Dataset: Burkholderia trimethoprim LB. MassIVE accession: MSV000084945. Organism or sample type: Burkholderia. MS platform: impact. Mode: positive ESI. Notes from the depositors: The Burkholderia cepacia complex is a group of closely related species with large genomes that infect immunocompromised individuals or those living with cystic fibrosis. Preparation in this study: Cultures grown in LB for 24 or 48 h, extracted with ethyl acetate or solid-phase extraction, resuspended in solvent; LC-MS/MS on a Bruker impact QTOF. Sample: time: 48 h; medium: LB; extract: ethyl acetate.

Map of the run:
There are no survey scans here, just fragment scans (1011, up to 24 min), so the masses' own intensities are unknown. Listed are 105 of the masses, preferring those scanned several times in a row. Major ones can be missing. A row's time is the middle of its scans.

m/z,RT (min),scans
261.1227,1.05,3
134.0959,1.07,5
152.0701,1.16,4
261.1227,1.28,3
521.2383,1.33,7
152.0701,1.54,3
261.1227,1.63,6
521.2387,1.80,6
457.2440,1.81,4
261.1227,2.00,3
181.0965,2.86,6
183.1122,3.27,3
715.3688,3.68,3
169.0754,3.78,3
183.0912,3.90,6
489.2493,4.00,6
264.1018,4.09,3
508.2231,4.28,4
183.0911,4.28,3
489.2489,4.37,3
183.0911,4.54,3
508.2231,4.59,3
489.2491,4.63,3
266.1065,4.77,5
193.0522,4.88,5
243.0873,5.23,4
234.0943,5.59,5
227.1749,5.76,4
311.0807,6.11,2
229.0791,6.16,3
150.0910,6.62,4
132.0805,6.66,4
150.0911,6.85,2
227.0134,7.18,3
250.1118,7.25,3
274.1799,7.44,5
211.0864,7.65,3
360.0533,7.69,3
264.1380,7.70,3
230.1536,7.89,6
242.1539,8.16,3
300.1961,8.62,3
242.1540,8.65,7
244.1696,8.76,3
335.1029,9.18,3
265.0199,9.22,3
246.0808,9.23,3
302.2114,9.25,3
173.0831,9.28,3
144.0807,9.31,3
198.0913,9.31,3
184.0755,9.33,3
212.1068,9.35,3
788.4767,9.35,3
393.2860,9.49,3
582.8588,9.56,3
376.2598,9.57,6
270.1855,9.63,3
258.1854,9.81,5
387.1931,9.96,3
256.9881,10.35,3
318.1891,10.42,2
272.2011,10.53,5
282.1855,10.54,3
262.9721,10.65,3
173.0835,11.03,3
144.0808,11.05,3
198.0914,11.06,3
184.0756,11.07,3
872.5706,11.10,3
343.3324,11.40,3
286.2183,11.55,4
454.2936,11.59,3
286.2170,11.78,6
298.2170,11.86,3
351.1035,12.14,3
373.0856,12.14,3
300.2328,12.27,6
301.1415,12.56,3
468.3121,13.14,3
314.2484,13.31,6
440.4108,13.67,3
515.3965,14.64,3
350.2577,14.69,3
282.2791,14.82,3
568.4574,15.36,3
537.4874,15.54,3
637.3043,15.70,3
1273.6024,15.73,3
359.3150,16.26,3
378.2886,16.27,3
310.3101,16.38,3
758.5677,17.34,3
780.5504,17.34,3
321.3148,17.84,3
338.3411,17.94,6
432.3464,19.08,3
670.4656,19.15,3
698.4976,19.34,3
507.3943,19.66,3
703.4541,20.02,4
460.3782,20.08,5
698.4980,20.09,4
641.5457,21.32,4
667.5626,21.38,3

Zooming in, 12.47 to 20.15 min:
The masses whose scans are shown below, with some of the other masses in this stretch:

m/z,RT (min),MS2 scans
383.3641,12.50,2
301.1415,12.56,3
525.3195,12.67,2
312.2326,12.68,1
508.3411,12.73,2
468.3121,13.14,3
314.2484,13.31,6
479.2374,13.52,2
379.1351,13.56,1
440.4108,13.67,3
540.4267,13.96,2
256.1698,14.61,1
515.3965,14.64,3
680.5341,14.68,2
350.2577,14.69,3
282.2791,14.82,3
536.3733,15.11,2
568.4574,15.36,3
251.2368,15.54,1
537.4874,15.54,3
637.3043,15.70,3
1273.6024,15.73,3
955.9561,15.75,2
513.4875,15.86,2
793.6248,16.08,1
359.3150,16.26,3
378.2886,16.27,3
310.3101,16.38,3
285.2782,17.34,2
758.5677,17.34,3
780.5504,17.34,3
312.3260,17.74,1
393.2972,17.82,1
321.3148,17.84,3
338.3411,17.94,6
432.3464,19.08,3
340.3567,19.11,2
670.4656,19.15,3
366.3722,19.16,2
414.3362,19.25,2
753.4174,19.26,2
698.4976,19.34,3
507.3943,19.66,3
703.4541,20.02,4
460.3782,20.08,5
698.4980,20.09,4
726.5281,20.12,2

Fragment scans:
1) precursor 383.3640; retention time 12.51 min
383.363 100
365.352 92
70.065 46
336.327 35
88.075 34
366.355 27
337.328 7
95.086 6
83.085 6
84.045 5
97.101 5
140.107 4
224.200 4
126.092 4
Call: Ion C23H47N2O2+, likely [M+H]+ of C23H46N2O2; structure open.
Peak formulas, by exact mass: 70.065: C4H8N+; 83.085: C6H11+; 84.045: C4H6NO+; 88.075: C4H10NO+; 95.086: C7H11+; 97.101: C7H13+; 140.107: C8H14NO+; 224.200: C14H26NO+; 336.327: C22H42NO+ (CH5NO lost); 365.352: C23H45N2O+ (H2O lost); 383.363: C23H47N2O2+ precursor

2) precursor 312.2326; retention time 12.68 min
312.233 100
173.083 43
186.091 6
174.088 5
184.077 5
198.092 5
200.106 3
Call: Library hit: CCCCCCCCC=CCc1[nH]c2ccccc2c(=O)c1C; C21H29NO; [M+H]+. Chain isomers are possible.
Peak formulas, by exact mass: 184.077: C12H10NO+; 186.091: C12H12NO+; 198.092: C13H12NO+; 200.106: C13H14NO+; 312.233: C21H30NO+ precursor

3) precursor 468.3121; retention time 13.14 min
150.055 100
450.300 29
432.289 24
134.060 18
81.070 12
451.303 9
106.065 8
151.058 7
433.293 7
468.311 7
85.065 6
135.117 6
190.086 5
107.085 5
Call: Ion C29H42NO4+, likely [M+H]+ of C29H41NO4; structure open.
Chance of each structure for C29H41NO4 [M+H]+: Xanthomonic acid, CC(=CCCC(C)=CCc1cc(C(=O)O)ccc1N)CCC=C(C)CCC=C(C)CCC(=O)O (48%); something else (52%)
Peak formulas, by exact mass: 81.070: C6H9+; 85.065: C5H9O+; 106.065: C7H8N+; 107.085: C8H11+; 134.060: C8H8NO+; 135.117: C10H15+; 150.055: C8H8NO2+; 190.086: C11H12NO2+; 432.289: C29H38NO2+ (2 H2O lost); 450.300: C29H40NO3+ (H2O lost); 468.311: C29H42NO4+ precursor

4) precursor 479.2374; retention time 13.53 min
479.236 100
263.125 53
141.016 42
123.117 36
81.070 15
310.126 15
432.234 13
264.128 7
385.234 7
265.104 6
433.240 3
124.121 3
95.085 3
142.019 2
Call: Ion C22H36N2NaO8+, likely [M+Na]+ of C22H36N2O8; structure open.
Peak formulas, by exact mass: 81.070: C6H9+; 95.085: C7H11+; 123.117: C9H15+; 141.016: C4H6NaO4+; 385.234: C19H33N2O6+ (C3H3NaO2 lost); 479.236: C22H36N2NaO8+ precursor

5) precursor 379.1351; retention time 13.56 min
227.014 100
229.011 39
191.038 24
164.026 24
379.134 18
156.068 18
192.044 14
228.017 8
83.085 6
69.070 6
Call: Fragments with one fitting formula: 83.085 C6H11+, 69.070 C5H9+.

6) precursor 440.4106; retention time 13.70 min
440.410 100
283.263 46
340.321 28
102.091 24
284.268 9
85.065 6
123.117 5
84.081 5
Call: Ion C27H54NO3+, likely [M+H]+ of C27H53NO3; structure open.
Chance of each structure for C27H53NO3 [M+H]+: CCCCCCCCCCCCCCCC(=O)OCCN1C(C)(C)CC(O)CC1(C)C (in silico) (20%); something else (80%)
Peak formulas, by exact mass: 84.081: C5H10N+; 85.065: C5H9O+; 102.091: C5H12NO+; 123.117: C9H15+; 283.263: C18H35O2+; 340.321: C21H42NO2+; 440.410: C27H54NO3+ precursor

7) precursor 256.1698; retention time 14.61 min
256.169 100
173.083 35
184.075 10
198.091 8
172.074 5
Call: Ion formula C17H22NO+; adduct and structure open.
Peak formulas, by exact mass: 172.074: C11H10NO+ (C6H12 lost); 184.075: C12H10NO+ (C5H12 lost); 198.091: C13H12NO+ (C4H10 lost); 256.169: C17H22NO+ precursor

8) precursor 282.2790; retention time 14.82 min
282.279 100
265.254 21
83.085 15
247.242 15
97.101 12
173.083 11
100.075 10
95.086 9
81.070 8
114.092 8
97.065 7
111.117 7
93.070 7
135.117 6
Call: [M+H]+ of FA 18:1 amide, C18H35NO; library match, given at the level the spectrum supports.
Peak formulas, by exact mass: 81.070: C6H9+; 83.085: C6H11+; 93.070: C7H9+; 95.086: C7H11+; 97.065: C6H9O+; 97.101: C7H13+; 100.075: C5H10NO+; 111.117: C8H15+; 114.092: C6H12NO+; 135.117: C10H15+; 247.242: C18H31+ (H2O + NH3 lost); 265.254: C18H33O+ (NH3 lost); 282.279: C18H36NO+ precursor

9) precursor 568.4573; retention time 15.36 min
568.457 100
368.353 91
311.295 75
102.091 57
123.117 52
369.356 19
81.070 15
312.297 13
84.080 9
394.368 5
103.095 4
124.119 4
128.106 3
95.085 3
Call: Ion C33H62NO6+, likely [M+H]+ of C33H61NO6; structure open. Likely class: Fatty Acyls.
Chance of each structure for C33H61NO6 [M+H]+: CCCCCCCCCCCCCCCCCC(=O)OCCN1C(C)(C)CC(OC(=O)CCC(=O)O)CC1(C)C (in silico) (22%); something else (78%)
Peak formulas, by exact mass: 81.070: C6H9+; 84.080: C5H10N+; 102.091: C5H12NO+; 123.117: C9H15+; 311.295: C20H39O2+; 368.353: C23H46NO2+; 394.368: C25H48NO2+; 568.457: C33H62NO6+ precursor

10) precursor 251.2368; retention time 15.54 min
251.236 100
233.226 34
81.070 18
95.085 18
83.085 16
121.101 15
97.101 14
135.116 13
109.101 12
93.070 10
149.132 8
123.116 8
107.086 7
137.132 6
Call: Ion formula C17H31O+; adduct and structure open.
Peak formulas, by exact mass: 81.070: C6H9+; 83.085: C6H11+; 93.070: C7H9+; 95.085: C7H11+; 97.101: C7H13+; 107.086: C8H11+; 109.101: C8H13+; 121.101: C9H13+; 123.116: C9H15+; 135.116: C10H15+; 137.132: C10H17+; 149.132: C11H17+; 233.226: C17H29+ (H2O lost); 251.236: C17H31O+ precursor

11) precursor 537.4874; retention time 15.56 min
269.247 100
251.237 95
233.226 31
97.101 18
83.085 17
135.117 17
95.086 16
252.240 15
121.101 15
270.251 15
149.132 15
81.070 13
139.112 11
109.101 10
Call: Ion formula C34H65O4+; adduct and structure open. Likely class: Fatty Acyls.
Peak formulas, by exact mass: 81.070: C6H9+; 83.085: C6H11+; 95.086: C7H11+; 97.101: C7H13+; 109.101: C8H13+; 121.101: C9H13+; 135.117: C10H15+; 139.112: C9H15O+; 149.132: C11H17+; 233.226: C17H29+; 251.237: C17H31O+; 269.247: C17H33O2+

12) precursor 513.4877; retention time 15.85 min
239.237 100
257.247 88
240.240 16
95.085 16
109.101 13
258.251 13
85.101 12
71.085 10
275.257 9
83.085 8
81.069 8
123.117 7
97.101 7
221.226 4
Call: Ion formula C32H65O4+; adduct and structure open.
Peak formulas, by exact mass: 71.085: C5H11+; 81.069: C6H9+; 83.085: C6H11+; 85.101: C6H13+; 95.085: C7H11+; 97.101: C7H13+; 109.101: C8H13+; 123.117: C9H15+; 221.226: C16H29+; 239.237: C16H31O+; 257.247: C16H33O2+; 275.257: C16H35O3+

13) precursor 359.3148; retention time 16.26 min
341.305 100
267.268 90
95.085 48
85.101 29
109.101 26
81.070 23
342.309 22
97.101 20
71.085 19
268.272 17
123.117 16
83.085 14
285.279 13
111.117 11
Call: [M+H]+ of C21H42O4. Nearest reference: MG 18:0; the fit is partial.
Peak formulas, by exact mass: 71.085: C5H11+; 81.070: C6H9+; 83.085: C6H11+; 85.101: C6H13+; 95.085: C7H11+; 97.101: C7H13+; 109.101: C8H13+; 111.117: C8H15+; 123.117: C9H15+; 267.268: C18H35O+ (C3H8O3 lost); 285.279: C18H37O2+ (C3H6O2 lost); 341.305: C21H41O3+ (H2O lost)

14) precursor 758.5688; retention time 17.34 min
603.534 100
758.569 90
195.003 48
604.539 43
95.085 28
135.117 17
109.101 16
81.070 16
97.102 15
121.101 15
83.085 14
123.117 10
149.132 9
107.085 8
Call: Tentative composition C42H81NO8P+.
Peak formulas, by exact mass: 81.070: C6H9+; 83.085: C6H11+; 95.085: C7H11+; 97.102: C7H13+; 107.085: C8H11+; 109.101: C8H13+; 121.101: C9H13+; 123.117: C9H15+; 135.117: C10H15+; 149.132: C11H17+; 603.534: C39H71O4+; 758.569: C42H81NO8P+ precursor

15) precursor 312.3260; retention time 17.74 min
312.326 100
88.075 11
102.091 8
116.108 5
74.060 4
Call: Ion C20H42NO+, likely [M+H]+ of C20H41NO; structure open.
Chance of each structure for C20H41NO [M+H]+: Icosanamide, CCCCCCCCCCCCCCCCCCCC(N)=O (50%); 3,7,11,15-tetramethylhexadecanamide, CC(C)CCCC(C)CCCC(C)CCCC(C)CC(N)=O (4%); something else (46%)
Peak formulas, by exact mass: 74.060: C3H8NO+; 88.075: C4H10NO+; 102.091: C5H12NO+; 116.108: C6H14NO+; 312.326: C20H42NO+ precursor

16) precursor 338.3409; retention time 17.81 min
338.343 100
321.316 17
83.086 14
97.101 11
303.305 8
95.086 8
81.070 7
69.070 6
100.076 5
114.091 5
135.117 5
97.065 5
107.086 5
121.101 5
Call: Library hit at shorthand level: FA 22:1 amide | C22H43NO | [M+H]+. Double-bond position and branching are not determined.
Peak formulas, by exact mass: 81.070: C6H9+; 83.086: C6H11+; 95.086: C7H11+; 97.065: C6H9O+; 97.101: C7H13+; 100.076: C5H10NO+; 107.086: C8H11+; 114.091: C6H12NO+; 121.101: C9H13+; 135.117: C10H15+; 303.305: C22H39+ (H2O + NH3 lost); 321.316: C22H41O+ (NH3 lost); 338.343: C22H44NO+ precursor

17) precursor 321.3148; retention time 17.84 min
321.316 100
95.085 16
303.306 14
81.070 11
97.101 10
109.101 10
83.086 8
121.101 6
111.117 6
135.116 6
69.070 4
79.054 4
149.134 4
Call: Ion formula C22H41O+; adduct and structure open.
Peak formulas, by exact mass: 69.070: C5H9+; 79.054: C6H7+; 81.070: C6H9+; 83.086: C6H11+; 95.085: C7H11+; 97.101: C7H13+; 109.101: C8H13+; 111.117: C8H15+; 121.101: C9H13+; 135.116: C10H15+; 303.306: C22H39+ (H2O lost); 321.316: C22H41O+ precursor

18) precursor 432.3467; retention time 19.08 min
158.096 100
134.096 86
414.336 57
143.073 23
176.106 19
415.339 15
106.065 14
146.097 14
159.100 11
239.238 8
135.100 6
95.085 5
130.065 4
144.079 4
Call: Ion C27H46NO3+, likely [M+H]+ of C27H45NO3; structure open.
Peak formulas, by exact mass: 95.085: C7H11+; 106.065: C7H8N+; 134.096: C9H12N+; 146.097: C10H12N+; 158.096: C11H12N+; 176.106: C11H14NO+; 239.238: C16H31O+; 414.336: C27H44NO2+ (H2O lost)

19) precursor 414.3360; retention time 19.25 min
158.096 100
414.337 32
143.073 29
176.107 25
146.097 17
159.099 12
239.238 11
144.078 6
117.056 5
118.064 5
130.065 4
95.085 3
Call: Ion formula C27H44NO2+; adduct and structure open.
Peak formulas, by exact mass: 118.064: C8H8N+; 146.097: C10H12N+; 158.096: C11H12N+; 176.107: C11H14NO+; 239.238: C16H31O+; 414.337: C27H44NO2+ precursor

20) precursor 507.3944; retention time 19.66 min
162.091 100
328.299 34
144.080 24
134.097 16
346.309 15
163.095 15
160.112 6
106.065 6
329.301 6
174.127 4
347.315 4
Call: Tentative composition C33H51N2O2+.
Peak formulas, by exact mass: 106.065: C7H8N+; 134.097: C9H12N+; 144.080: C10H10N+; 160.112: C11H14N+; 162.091: C10H12NO+; 328.299: C23H38N+; 346.309: C23H40NO+

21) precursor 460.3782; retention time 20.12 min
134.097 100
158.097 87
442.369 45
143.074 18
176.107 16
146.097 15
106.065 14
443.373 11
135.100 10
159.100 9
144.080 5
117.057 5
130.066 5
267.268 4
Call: Ion C29H50NO3+, likely [M+H]+ of C29H49NO3; structure open.
Chance of each structure for C29H49NO3 [M+H]+: CCCCCCCCCCCCCCCCCC(=O)NC(CO)C(O)C=Cc1ccccc1 (21%); something else (79%)
Peak formulas, by exact mass: 106.065: C7H8N+; 130.066: C9H8N+; 134.097: C9H12N+; 146.097: C10H12N+; 158.097: C11H12N+; 176.107: C11H14NO+; 442.369: C29H48NO2+ (H2O lost)

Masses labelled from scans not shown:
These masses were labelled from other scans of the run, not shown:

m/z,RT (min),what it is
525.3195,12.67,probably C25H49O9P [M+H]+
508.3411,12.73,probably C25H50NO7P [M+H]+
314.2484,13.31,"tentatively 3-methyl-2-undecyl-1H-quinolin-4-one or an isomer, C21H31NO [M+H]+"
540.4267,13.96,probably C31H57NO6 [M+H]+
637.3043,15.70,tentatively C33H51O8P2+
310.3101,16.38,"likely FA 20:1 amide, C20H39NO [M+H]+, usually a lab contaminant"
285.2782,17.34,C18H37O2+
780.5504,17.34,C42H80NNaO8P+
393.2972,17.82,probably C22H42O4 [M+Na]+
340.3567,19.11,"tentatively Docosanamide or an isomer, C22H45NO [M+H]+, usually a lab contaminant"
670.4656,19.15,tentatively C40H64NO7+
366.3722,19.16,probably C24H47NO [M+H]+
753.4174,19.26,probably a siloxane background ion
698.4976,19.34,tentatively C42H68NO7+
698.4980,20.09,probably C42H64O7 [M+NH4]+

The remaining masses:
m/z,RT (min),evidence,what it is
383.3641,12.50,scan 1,probably C23H46N2O2 [M+H]+
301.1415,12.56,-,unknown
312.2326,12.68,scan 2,"putatively CCCCCCCCC=CCc1[nH]c2ccccc2c(=O)c1C or an isomer, C21H29NO [M+H]+"
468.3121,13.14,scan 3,probably C29H41NO4 [M+H]+
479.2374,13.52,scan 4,probably C22H36N2O8 [M+Na]+
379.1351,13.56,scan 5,unknown
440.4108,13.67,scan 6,probably C27H53NO3 [M+H]+
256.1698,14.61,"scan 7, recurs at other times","C17H22NO+ (perhaps background, or a peak's tail)"
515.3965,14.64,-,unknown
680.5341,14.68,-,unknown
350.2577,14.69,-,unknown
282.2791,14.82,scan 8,"putatively FA 18:1 amide, C18H35NO [M+H]+, usually a lab contaminant"
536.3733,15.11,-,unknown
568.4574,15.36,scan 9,probably C33H61NO6 [M+H]+
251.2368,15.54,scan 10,C17H31O+
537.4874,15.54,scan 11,C34H65O4+
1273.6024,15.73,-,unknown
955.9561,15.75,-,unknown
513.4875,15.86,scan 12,C32H65O4+
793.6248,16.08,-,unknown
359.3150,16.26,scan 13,"tentatively MG 18:0 or an isomer, C21H42O4 [M+H]+"
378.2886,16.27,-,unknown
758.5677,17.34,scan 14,tentatively C42H81NO8P+
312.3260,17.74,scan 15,probably C20H41NO [M+H]+
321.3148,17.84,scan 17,C22H41O+
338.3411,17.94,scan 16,"putatively FA 22:1 amide, C22H43NO [M+H]+, usually a lab contaminant"
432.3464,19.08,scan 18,probably C27H45NO3 [M+H]+
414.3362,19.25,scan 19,C27H44NO2+
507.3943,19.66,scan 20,tentatively C33H51N2O2+
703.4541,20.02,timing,probably [M+Na]+ of the molecule that gives 698.4980 (C42H64O7)
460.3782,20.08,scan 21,probably C29H49NO3 [M+H]+
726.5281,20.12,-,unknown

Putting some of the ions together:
- At 20.09 min, 2 masses probably come from one molecule, C42H64O7: 698.4980 [M+NH4]+ and 703.4541 [M+Na]+.